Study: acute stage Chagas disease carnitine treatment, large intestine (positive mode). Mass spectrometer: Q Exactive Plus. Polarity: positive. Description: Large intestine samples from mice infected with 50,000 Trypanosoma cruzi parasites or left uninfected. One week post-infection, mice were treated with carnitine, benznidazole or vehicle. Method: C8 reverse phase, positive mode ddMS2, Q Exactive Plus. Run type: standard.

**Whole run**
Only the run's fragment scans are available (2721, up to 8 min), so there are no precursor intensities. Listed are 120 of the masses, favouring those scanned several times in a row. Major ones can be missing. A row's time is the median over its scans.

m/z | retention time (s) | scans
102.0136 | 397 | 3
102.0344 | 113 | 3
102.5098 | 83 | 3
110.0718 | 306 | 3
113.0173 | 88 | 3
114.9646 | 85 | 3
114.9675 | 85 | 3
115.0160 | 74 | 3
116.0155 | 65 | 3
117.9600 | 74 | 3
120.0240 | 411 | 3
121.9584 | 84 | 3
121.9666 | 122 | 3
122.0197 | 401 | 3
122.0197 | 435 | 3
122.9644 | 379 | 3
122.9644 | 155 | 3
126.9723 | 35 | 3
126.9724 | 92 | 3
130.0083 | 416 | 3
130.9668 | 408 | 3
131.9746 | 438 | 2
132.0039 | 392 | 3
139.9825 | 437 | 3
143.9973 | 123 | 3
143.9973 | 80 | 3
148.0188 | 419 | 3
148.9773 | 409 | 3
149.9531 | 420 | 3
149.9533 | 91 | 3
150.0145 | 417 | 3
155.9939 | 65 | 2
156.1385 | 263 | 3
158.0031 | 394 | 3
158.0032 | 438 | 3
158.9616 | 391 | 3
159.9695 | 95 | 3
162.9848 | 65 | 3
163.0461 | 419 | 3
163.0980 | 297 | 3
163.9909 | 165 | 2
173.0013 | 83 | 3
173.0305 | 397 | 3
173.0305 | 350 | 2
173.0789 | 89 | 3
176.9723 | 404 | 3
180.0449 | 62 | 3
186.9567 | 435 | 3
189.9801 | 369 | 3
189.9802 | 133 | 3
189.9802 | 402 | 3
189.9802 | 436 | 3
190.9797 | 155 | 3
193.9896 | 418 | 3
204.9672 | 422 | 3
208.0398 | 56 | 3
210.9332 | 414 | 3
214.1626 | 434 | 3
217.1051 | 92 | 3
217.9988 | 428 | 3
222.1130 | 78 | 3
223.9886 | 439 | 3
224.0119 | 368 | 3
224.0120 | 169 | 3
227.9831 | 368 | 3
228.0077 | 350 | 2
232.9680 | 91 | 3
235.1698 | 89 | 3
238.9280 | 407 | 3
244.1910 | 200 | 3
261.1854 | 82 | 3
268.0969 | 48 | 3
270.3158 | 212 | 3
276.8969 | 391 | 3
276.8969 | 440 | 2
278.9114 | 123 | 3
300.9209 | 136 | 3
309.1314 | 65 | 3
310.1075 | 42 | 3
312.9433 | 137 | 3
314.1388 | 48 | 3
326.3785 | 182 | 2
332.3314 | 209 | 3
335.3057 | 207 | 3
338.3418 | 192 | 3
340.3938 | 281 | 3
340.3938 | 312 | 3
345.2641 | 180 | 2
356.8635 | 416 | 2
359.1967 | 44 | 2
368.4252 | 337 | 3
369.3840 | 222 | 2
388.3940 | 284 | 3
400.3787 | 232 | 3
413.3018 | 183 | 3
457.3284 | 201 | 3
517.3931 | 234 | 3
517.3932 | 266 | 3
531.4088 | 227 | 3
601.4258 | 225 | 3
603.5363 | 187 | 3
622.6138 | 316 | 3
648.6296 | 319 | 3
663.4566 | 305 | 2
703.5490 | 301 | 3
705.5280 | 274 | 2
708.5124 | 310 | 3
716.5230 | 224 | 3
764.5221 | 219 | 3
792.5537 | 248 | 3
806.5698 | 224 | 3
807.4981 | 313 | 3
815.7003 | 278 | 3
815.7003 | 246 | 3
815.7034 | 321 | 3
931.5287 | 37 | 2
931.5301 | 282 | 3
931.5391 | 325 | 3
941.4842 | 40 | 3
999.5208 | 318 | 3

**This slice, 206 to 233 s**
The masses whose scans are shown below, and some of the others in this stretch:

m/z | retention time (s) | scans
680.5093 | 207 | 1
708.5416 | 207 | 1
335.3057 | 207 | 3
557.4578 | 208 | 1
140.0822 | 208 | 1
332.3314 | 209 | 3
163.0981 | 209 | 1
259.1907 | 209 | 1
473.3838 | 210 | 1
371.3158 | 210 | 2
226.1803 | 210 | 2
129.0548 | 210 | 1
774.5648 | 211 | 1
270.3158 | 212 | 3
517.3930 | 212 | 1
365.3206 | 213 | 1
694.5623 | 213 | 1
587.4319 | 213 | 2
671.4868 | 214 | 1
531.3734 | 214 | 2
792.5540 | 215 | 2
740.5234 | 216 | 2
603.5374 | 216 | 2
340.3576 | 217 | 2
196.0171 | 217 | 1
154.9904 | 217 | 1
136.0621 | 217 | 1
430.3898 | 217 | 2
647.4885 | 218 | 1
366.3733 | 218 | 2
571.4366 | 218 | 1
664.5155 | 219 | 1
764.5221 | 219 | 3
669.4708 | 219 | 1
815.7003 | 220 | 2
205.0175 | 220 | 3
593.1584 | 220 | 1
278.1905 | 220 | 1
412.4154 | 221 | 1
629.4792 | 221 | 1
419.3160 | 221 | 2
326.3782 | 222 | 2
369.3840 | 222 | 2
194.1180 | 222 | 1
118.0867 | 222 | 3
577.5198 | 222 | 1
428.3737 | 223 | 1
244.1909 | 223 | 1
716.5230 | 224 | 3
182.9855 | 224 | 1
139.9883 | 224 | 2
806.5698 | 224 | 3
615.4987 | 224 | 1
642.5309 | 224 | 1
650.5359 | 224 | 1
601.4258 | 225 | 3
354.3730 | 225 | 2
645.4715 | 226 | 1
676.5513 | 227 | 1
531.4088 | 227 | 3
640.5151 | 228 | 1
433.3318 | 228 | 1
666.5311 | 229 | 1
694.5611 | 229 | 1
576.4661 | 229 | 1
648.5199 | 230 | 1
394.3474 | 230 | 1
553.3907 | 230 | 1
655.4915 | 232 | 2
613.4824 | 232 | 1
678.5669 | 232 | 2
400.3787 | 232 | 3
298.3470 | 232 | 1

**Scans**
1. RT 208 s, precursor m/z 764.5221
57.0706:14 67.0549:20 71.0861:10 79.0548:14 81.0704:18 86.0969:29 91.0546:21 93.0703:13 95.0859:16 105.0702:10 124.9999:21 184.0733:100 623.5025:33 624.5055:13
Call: Ion formula probably C43H75NO8P+. Likely class: Glycerophospholipids.
Fragment ions: 57.0706 = C4H9+; 67.0549 = C5H7+; 71.0861 = C5H11+; 79.0548 = C6H7+; 81.0704 = C6H9+; 86.0969 = C5H12N+; 91.0546 = C7H7+; 93.0703 = C7H9+; 95.0859 = C7H11+; 105.0702 = C8H9+; 124.9999 = C2H6O4P+; 184.0733 = C5H15NO4P+

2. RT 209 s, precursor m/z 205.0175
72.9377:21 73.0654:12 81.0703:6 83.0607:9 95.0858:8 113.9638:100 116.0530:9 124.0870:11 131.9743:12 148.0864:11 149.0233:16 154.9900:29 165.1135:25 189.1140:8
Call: Likely iron adduct ion: FeC7H9N4+.

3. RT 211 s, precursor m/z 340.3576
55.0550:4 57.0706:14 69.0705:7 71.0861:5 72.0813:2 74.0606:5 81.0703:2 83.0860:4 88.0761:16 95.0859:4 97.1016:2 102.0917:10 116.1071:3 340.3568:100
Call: [M+H]+ of C22H45NO; a weak lead is Docosanamide, CCCCCCCCCCCCCCCCCCCCCC(N)=O or something close to it. Likely class: Fatty Acyls.
Fragment ions: 55.0550 = C4H7+; 57.0706 = C4H9+; 69.0705 = C5H9+; 71.0861 = C5H11+; 72.0813 = C4H10N+; 74.0606 = C3H8NO+; 81.0703 = C6H9+; 83.0860 = C6H11+; 88.0761 = C4H10NO+; 95.0859 = C7H11+; 97.1016 = C7H13+; 102.0917 = C5H12NO+; 116.1071 = C6H14NO+; 340.3568 = precursor

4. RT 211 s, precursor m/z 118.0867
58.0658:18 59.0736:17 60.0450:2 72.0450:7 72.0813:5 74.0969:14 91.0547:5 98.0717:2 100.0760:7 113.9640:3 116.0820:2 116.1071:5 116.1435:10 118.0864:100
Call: Ion formula C5H12NO2+; adduct and structure open.
Fragment ions: 58.0658 = C3H8N+ loss of C2H4O2; 60.0450 = C2H6NO+ loss of C3H6O; 72.0450 = C3H6NO+ loss of C2H6O; 72.0813 = C4H10N+ loss of CH2O2; 74.0969 = C4H12N+ loss of CO2; 100.0760 = C5H10NO+ loss of H2O; 118.0864 = precursor

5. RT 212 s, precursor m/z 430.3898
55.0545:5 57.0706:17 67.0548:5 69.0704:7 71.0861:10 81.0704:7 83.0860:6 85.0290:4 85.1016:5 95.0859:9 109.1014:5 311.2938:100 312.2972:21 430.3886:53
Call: Ion formula C25H52NO4+; adduct and structure open. Likely class: Fatty Acyls.
Candidates for C25H52NO4 [M]+, with the chance of each: bis(2-hydroxyethyl)-methyl-(2-octadecanoyloxyethyl)azanium, CCCCCCCCCCCCCCCCCC(=O)OCC[N+](C)(CCO)CCO 36%; other 64%
Fragment ions: 55.0545 = C4H7+; 57.0706 = C4H9+; 67.0548 = C5H7+; 69.0704 = C5H9+; 71.0861 = C5H11+; 81.0704 = C6H9+; 83.0860 = C6H11+; 85.0290 = C4H5O2+; 85.1016 = C6H13+; 95.0859 = C7H11+; 109.1014 = C8H13+; 311.2938 = C20H39O2+ loss of C5H13NO2; 430.3886 = precursor

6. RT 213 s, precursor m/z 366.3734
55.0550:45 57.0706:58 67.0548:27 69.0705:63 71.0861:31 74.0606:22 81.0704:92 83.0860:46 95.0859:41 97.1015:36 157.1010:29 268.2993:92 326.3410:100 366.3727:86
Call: Ion formula probably C24H48NO+.
Fragment ions: 55.0550 = C4H7+; 57.0706 = C4H9+; 67.0548 = C5H7+; 69.0705 = C5H9+; 71.0861 = C5H11+; 74.0606 = C3H8NO+; 81.0704 = C6H9+; 83.0860 = C6H11+; 95.0859 = C7H11+; 97.1015 = C7H13+; 268.2993 = C18H38N+ loss of C6H10O; 366.3727 = precursor

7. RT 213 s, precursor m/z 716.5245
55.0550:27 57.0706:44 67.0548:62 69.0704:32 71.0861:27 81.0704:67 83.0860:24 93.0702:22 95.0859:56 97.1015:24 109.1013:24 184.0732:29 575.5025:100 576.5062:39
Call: Ion formula C39H75NO8P+; adduct and structure open. Likely class: Glycerophospholipids.
Fragment ions: 55.0550 = C4H7+; 57.0706 = C4H9+; 67.0548 = C5H7+; 69.0704 = C5H9+; 71.0861 = C5H11+; 81.0704 = C6H9+; 83.0860 = C6H11+; 93.0702 = C7H9+; 95.0859 = C7H11+; 97.1015 = C7H13+; 109.1013 = C8H13+; 184.0732 = C5H15NO4P+; 575.5025 = C37H67O4+ loss of C2H8NO4P

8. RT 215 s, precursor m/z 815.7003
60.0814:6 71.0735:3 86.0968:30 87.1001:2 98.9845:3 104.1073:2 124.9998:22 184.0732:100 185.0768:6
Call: sphingomyelin; SM 42:1;O2; C47H95N2O6P; [M+H]+.
Fragment ions: 60.0814 = C3H10N+; 86.0968 = C5H12N+; 124.9998 = C2H6O4P+; 184.0732 = C5H15NO4P+

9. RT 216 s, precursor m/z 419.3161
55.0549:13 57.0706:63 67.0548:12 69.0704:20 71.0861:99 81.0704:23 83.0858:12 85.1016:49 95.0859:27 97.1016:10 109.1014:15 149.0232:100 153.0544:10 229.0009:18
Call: [M+H]+ of C26H42O4; a weak lead is Diisononyl phthalate, CC(C)CCCCCCOC(=O)c1ccccc1C(=O)OCCCCCCC(C)C or something close to it. Likely class: Benzene and substituted derivatives.
Fragment ions: 55.0549 = C4H7+; 57.0706 = C4H9+; 67.0548 = C5H7+; 69.0704 = C5H9+; 71.0861 = C5H11+; 81.0704 = C6H9+; 83.0858 = C6H11+; 85.1016 = C6H13+; 95.0859 = C7H11+; 97.1016 = C7H13+; 109.1014 = C8H13+; 149.0232 = C8H5O3+; 153.0544 = C8H9O3+

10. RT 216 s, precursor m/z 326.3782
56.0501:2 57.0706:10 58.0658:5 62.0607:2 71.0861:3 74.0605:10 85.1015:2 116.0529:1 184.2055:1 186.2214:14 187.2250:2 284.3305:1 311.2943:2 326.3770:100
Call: Likely Didecyl-dimethylammonium, CCCCCCCCCC[N+](C)(C)CCCCCCCCCC or a close isomer (C22H48N, [M]+). Likely class: Organonitrogen compounds.
Fragment ions: 57.0706 = C4H9+; 58.0658 = C3H8N+; 71.0861 = C5H11+; 85.1015 = C6H13+; 184.2055 = C12H26N+ loss of C10H22; 186.2214 = C12H28N+ loss of C10H20; 326.3770 = precursor

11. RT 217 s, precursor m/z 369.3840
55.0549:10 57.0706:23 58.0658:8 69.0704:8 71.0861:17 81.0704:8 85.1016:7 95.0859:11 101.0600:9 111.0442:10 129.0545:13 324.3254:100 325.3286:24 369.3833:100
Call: [M+H]+ of C23H48N2O; a weak lead is Stearamidopropyl dimethylamine, CCCCCCCCCCCCCCCCCC(=O)NCCCN(C)C or something close to it.
Fragment ions: 55.0549 = C4H7+; 57.0706 = C4H9+; 58.0658 = C3H8N+; 69.0704 = C5H9+; 71.0861 = C5H11+; 81.0704 = C6H9+; 85.1016 = C6H13+; 95.0859 = C7H11+; 324.3254 = C21H42NO+ loss of C2H7N; 369.3833 = precursor

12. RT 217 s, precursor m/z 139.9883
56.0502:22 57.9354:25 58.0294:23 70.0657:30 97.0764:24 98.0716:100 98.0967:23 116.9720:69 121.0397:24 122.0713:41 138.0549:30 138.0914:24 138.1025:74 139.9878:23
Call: Reads as inorganic or metal-containing ion. A better scan would help confirm this.

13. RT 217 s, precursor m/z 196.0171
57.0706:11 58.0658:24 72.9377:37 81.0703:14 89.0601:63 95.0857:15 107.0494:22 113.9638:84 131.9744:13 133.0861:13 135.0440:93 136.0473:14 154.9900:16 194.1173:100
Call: Low-mass fragments fit 107.0494 C7H7O+. No confident formula. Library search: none.

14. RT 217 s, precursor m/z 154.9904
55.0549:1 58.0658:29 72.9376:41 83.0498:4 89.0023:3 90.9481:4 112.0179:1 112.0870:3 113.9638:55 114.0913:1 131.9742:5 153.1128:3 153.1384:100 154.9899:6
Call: No confident formula. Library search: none.

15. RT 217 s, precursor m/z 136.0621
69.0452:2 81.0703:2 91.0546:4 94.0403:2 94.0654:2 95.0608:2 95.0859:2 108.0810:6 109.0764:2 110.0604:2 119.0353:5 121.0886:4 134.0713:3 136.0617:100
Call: Ion formula probably C5H6N5+.

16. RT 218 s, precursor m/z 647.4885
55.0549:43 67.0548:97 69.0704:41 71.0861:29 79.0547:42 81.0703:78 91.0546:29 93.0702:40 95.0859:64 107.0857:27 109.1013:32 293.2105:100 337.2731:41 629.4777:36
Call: Neutral losses: H2O to 629.4777. Low-mass fragments fit 109.1013 C8H13+, 107.0857 C8H11+, 95.0859 C7H11+, 93.0702 C7H9+, 91.0546 C7H7+, 81.0703 C6H9+, 79.0547 C6H7+, 71.0861 C5H11+, 69.0704 C5H9+, 67.0548 C5H7+, 55.0549 C4H7+. Commonly read as 91.0546 (benzyl or tropylium), though other structures fit. No confident formula. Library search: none.

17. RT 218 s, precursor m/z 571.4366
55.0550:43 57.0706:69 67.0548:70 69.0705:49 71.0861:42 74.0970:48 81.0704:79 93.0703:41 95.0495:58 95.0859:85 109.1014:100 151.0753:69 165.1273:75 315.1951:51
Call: Ion formula probably C36H59O5+.
Fragment ions: 55.0550 = C4H7+; 57.0706 = C4H9+; 67.0548 = C5H7+; 69.0705 = C5H9+; 71.0861 = C5H11+; 81.0704 = C6H9+; 93.0703 = C7H9+; 95.0495 = C6H7O+; 95.0859 = C7H11+; 109.1014 = C8H13+; 151.0753 = C9H11O2+; 165.1273 = C11H17O+; 315.1951 = C20H27O3+

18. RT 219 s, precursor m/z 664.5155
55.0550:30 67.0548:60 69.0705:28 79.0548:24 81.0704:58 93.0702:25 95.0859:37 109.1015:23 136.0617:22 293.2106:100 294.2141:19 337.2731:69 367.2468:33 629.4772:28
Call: Neutral losses: H2O + NH3 to 629.4772. Formula candidates: C39H70NO7+ 0.77. The first would be C39H69NO7 as [M+H]+. Under C39H70NO7+: peaks explained: 629.4772 C39H65O6+, 337.2731 C21H37O3+, 293.2106 C18H29O3+, 136.0617 C4H10NO4+, 109.1015 C8H13+, 95.0859 C7H11+, 93.0702 C7H9+, 81.0704 C6H9+, 79.0548 C6H7+, 69.0705 C5H9+, 67.0548 C5H7+, 55.0550 C4H7+. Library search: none. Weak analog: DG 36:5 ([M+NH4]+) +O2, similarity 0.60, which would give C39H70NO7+.

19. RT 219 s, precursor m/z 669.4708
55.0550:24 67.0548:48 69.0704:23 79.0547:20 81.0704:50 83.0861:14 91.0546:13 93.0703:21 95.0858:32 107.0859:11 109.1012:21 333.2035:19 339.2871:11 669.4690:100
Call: Ion formula probably C39H66NaO7+.
Fragment ions: 55.0550 = C4H7+; 67.0548 = C5H7+; 69.0704 = C5H9+; 79.0547 = C6H7+; 81.0704 = C6H9+; 83.0861 = C6H11+; 91.0546 = C7H7+; 93.0703 = C7H9+; 95.0858 = C7H11+; 107.0859 = C8H11+; 109.1012 = C8H13+; 333.2035 = C18H30NaO4+; 339.2871 = C19H40NaO3+; 669.4690 = precursor

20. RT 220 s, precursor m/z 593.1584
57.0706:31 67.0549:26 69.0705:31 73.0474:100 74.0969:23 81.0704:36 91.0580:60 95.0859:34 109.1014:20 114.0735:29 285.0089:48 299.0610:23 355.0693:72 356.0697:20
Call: Low-mass fragments fit 109.1014 C8H13+, 95.0859 C7H11+, 81.0704 C6H9+, 74.0969 C4H12N+, 69.0705 C5H9+, 67.0549 C5H7+, 57.0706 C4H9+. No confident formula. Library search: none.

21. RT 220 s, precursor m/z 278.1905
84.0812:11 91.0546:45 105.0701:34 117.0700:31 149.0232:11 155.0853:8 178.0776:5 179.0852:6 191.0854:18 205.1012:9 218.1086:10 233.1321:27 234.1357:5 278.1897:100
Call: Ion formula C20H24N+; adduct and structure open. Likely class: Dibenzocycloheptenes.
Fragment ions: 84.0812 = C5H10N+ loss of C15H14; 91.0546 = C7H7+ loss of C13H17N; 105.0701 = C8H9+ loss of C12H15N; 117.0700 = C9H9+ loss of C11H15N; 155.0853 = C12H11+ loss of C8H13N; 178.0776 = C14H10+•; 179.0852 = C14H11+ loss of C6H13N; 191.0854 = C15H11+ loss of C5H13N; 205.1012 = C16H13+ loss of C4H11N; 218.1086 = C17H14+•; 233.1321 = C18H17+ loss of C2H7N; 278.1897 = precursor

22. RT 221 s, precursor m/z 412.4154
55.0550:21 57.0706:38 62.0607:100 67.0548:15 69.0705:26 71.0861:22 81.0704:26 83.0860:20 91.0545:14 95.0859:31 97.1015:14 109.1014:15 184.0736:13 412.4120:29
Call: Lipid: NAE 24:0 (C26H53NO2, [M+H]+). The spectrum gives chain length, not branching or attachment site.
Fragment ions: 55.0550 = C4H7+; 57.0706 = C4H9+; 62.0607 = C2H8NO+; 67.0548 = C5H7+; 69.0705 = C5H9+; 71.0861 = C5H11+; 81.0704 = C6H9+; 83.0860 = C6H11+; 91.0545 = C7H7+; 95.0859 = C7H11+; 97.1015 = C7H13+; 109.1014 = C8H13+; 412.4120 = precursor

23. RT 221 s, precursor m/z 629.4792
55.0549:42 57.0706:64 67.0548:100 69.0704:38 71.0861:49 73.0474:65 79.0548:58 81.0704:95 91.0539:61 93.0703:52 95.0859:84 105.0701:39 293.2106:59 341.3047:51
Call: Ion formula probably C37H66NaO6+.
Fragment ions: 55.0549 = C4H7+; 57.0706 = C4H9+; 67.0548 = C5H7+; 69.0704 = C5H9+; 71.0861 = C5H11+; 79.0548 = C6H7+; 81.0704 = C6H9+; 91.0539 = C7H7+; 93.0703 = C7H9+; 95.0859 = C7H11+; 105.0701 = C8H9+; 341.3047 = C21H41O3+

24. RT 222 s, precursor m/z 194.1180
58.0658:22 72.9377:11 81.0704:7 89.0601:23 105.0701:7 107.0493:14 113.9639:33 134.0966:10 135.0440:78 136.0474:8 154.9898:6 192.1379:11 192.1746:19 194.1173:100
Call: Ion C11H16NO2+, likely [M+H]+ of C11H15NO2; structure open.
Fragment ions: 58.0658 = C3H8N+ loss of C8H8O2; 81.0704 = C6H9+ loss of C5H7NO2; 105.0701 = C8H9+ loss of C3H7NO2; 107.0493 = C7H7O+ loss of C4H9NO; 134.0966 = C9H12N+ loss of C2H4O2; 135.0440 = C8H7O2+ loss of C3H9N; 194.1173 = precursor

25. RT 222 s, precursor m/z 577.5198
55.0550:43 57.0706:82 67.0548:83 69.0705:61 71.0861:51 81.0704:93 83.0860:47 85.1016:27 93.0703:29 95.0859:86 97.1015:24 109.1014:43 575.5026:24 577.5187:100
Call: Ion formula C37H69O4+; adduct and structure open. Likely class: Glycerolipids.
Fragment ions: 55.0550 = C4H7+; 57.0706 = C4H9+; 67.0548 = C5H7+; 69.0705 = C5H9+; 71.0861 = C5H11+; 81.0704 = C6H9+; 83.0860 = C6H11+; 85.1016 = C6H13+; 93.0703 = C7H9+; 95.0859 = C7H11+; 97.1015 = C7H13+; 109.1014 = C8H13+; 577.5187 = precursor

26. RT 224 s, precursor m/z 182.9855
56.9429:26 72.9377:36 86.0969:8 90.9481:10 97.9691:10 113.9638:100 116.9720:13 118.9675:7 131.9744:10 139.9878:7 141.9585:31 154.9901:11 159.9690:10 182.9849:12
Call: Reads as inorganic or metal-containing ion.

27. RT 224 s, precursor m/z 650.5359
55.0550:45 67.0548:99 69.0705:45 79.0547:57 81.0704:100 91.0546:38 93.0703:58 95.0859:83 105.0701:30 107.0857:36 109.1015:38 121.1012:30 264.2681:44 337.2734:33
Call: Ion formula C39H72NO6+; adduct and structure open. Likely class: Glycerolipids.
Fragment ions: 55.0550 = C4H7+; 67.0548 = C5H7+; 69.0705 = C5H9+; 79.0547 = C6H7+; 81.0704 = C6H9+; 91.0546 = C7H7+; 93.0703 = C7H9+; 95.0859 = C7H11+; 105.0701 = C8H9+; 107.0857 = C8H11+; 109.1015 = C8H13+; 121.1012 = C9H13+; 264.2681 = C18H34N+; 337.2734 = C21H37O3+

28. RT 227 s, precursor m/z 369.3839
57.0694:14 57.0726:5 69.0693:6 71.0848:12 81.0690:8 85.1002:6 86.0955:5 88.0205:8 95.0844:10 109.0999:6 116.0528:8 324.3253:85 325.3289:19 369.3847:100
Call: Ion C23H49N2O+, likely [M+H]+ of C23H48N2O; structure open.

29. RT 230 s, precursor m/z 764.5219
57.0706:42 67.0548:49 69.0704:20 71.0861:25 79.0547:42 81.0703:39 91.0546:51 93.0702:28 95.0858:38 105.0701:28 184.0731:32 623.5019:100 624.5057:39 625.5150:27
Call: Ion formula C43H75NO8P+; adduct and structure open. Likely class: Glycerophospholipids.
Fragment ions: 57.0706 = C4H9+; 67.0548 = C5H7+; 69.0704 = C5H9+; 71.0861 = C5H11+; 79.0547 = C6H7+; 81.0703 = C6H9+; 91.0546 = C7H7+; 93.0702 = C7H9+; 95.0858 = C7H11+; 105.0701 = C8H9+; 184.0731 = C5H15NO4P+

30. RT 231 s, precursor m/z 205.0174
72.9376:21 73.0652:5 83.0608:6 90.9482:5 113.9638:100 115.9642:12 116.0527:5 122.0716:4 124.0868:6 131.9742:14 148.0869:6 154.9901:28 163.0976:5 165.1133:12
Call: Likely iron adduct ion: FeC7H9N4+.

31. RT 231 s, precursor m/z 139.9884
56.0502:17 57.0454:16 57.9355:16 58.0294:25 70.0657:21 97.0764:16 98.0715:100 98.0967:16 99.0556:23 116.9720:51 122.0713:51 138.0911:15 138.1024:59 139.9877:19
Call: No confident formula. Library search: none.

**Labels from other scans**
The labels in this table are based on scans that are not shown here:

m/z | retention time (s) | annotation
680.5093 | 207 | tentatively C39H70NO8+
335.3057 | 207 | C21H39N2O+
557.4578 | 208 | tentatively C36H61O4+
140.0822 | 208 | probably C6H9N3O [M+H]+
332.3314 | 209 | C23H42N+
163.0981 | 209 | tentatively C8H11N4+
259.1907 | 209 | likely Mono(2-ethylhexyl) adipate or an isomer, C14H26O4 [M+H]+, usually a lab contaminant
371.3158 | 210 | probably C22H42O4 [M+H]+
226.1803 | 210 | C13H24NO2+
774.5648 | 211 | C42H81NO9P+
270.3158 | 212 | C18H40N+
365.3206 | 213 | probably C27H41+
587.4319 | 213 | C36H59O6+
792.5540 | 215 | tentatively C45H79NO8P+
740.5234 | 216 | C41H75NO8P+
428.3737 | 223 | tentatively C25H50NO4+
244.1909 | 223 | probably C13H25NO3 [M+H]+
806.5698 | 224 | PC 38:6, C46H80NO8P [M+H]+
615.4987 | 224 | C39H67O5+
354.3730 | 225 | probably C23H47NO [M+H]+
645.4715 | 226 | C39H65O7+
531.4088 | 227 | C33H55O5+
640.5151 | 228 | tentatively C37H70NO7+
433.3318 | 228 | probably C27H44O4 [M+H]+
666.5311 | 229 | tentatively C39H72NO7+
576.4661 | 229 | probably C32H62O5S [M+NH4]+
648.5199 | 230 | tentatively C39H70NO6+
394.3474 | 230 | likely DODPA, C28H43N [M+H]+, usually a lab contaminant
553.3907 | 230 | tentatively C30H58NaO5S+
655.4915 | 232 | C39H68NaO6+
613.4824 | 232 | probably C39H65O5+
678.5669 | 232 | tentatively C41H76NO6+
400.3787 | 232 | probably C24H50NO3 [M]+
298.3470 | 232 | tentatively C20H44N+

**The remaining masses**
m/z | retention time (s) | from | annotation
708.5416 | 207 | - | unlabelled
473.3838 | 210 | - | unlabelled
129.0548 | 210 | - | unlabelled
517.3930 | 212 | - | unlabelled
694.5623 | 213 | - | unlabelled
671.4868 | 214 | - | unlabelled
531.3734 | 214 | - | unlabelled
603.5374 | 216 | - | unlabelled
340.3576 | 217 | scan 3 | tentatively Docosanamide or an isomer, C22H45NO [M+H]+, usually a lab contaminant
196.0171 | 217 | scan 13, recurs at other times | unlabelled (perhaps background, or a peak's tail)
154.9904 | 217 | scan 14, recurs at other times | unlabelled (perhaps background, or a peak's tail)
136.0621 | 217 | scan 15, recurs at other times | tentatively C5H6N5+ (perhaps background, or a peak's tail)
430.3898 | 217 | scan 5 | C25H52NO4+
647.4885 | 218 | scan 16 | unlabelled
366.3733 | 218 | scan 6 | tentatively C24H48NO+
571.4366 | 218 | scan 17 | tentatively C36H59O5+
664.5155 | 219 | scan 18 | unlabelled
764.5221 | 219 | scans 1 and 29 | tentatively C43H75NO8P+
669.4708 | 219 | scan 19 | tentatively C39H66NaO7+
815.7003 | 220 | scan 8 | SM 42:1;O2, C47H95N2O6P [M+H]+
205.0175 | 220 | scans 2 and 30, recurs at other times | probably an iron adduct ion (perhaps background, or a peak's tail)
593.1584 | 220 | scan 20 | unlabelled
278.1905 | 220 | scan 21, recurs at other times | C20H24N+ (perhaps background, or a peak's tail)
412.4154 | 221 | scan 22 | NAE 24:0, C26H53NO2 [M+H]+
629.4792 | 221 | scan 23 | tentatively C37H66NaO6+
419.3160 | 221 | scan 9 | tentatively Diisononyl phthalate or an isomer, C26H42O4 [M+H]+, usually a lab contaminant
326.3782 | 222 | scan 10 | likely Didecyl-dimethylammonium or an isomer, C22H48N [M]+, usually a lab contaminant
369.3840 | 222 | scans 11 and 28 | tentatively Stearamidopropyl dimethylamine or an isomer, C23H48N2O [M+H]+, usually a lab contaminant
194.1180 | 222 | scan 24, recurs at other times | probably C11H15NO2 [M+H]+ (perhaps background, or a peak's tail)
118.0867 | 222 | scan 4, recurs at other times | C5H12NO2+ (perhaps background, or a peak's tail)
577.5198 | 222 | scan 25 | C37H69O4+
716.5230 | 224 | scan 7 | C39H75NO8P+
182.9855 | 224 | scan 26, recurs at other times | probably an inorganic or metal-containing ion (perhaps background, or a peak's tail)
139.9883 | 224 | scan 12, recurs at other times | probably an inorganic or metal-containing ion (perhaps background, or a peak's tail)
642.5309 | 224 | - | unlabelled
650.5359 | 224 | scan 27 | C39H72NO6+
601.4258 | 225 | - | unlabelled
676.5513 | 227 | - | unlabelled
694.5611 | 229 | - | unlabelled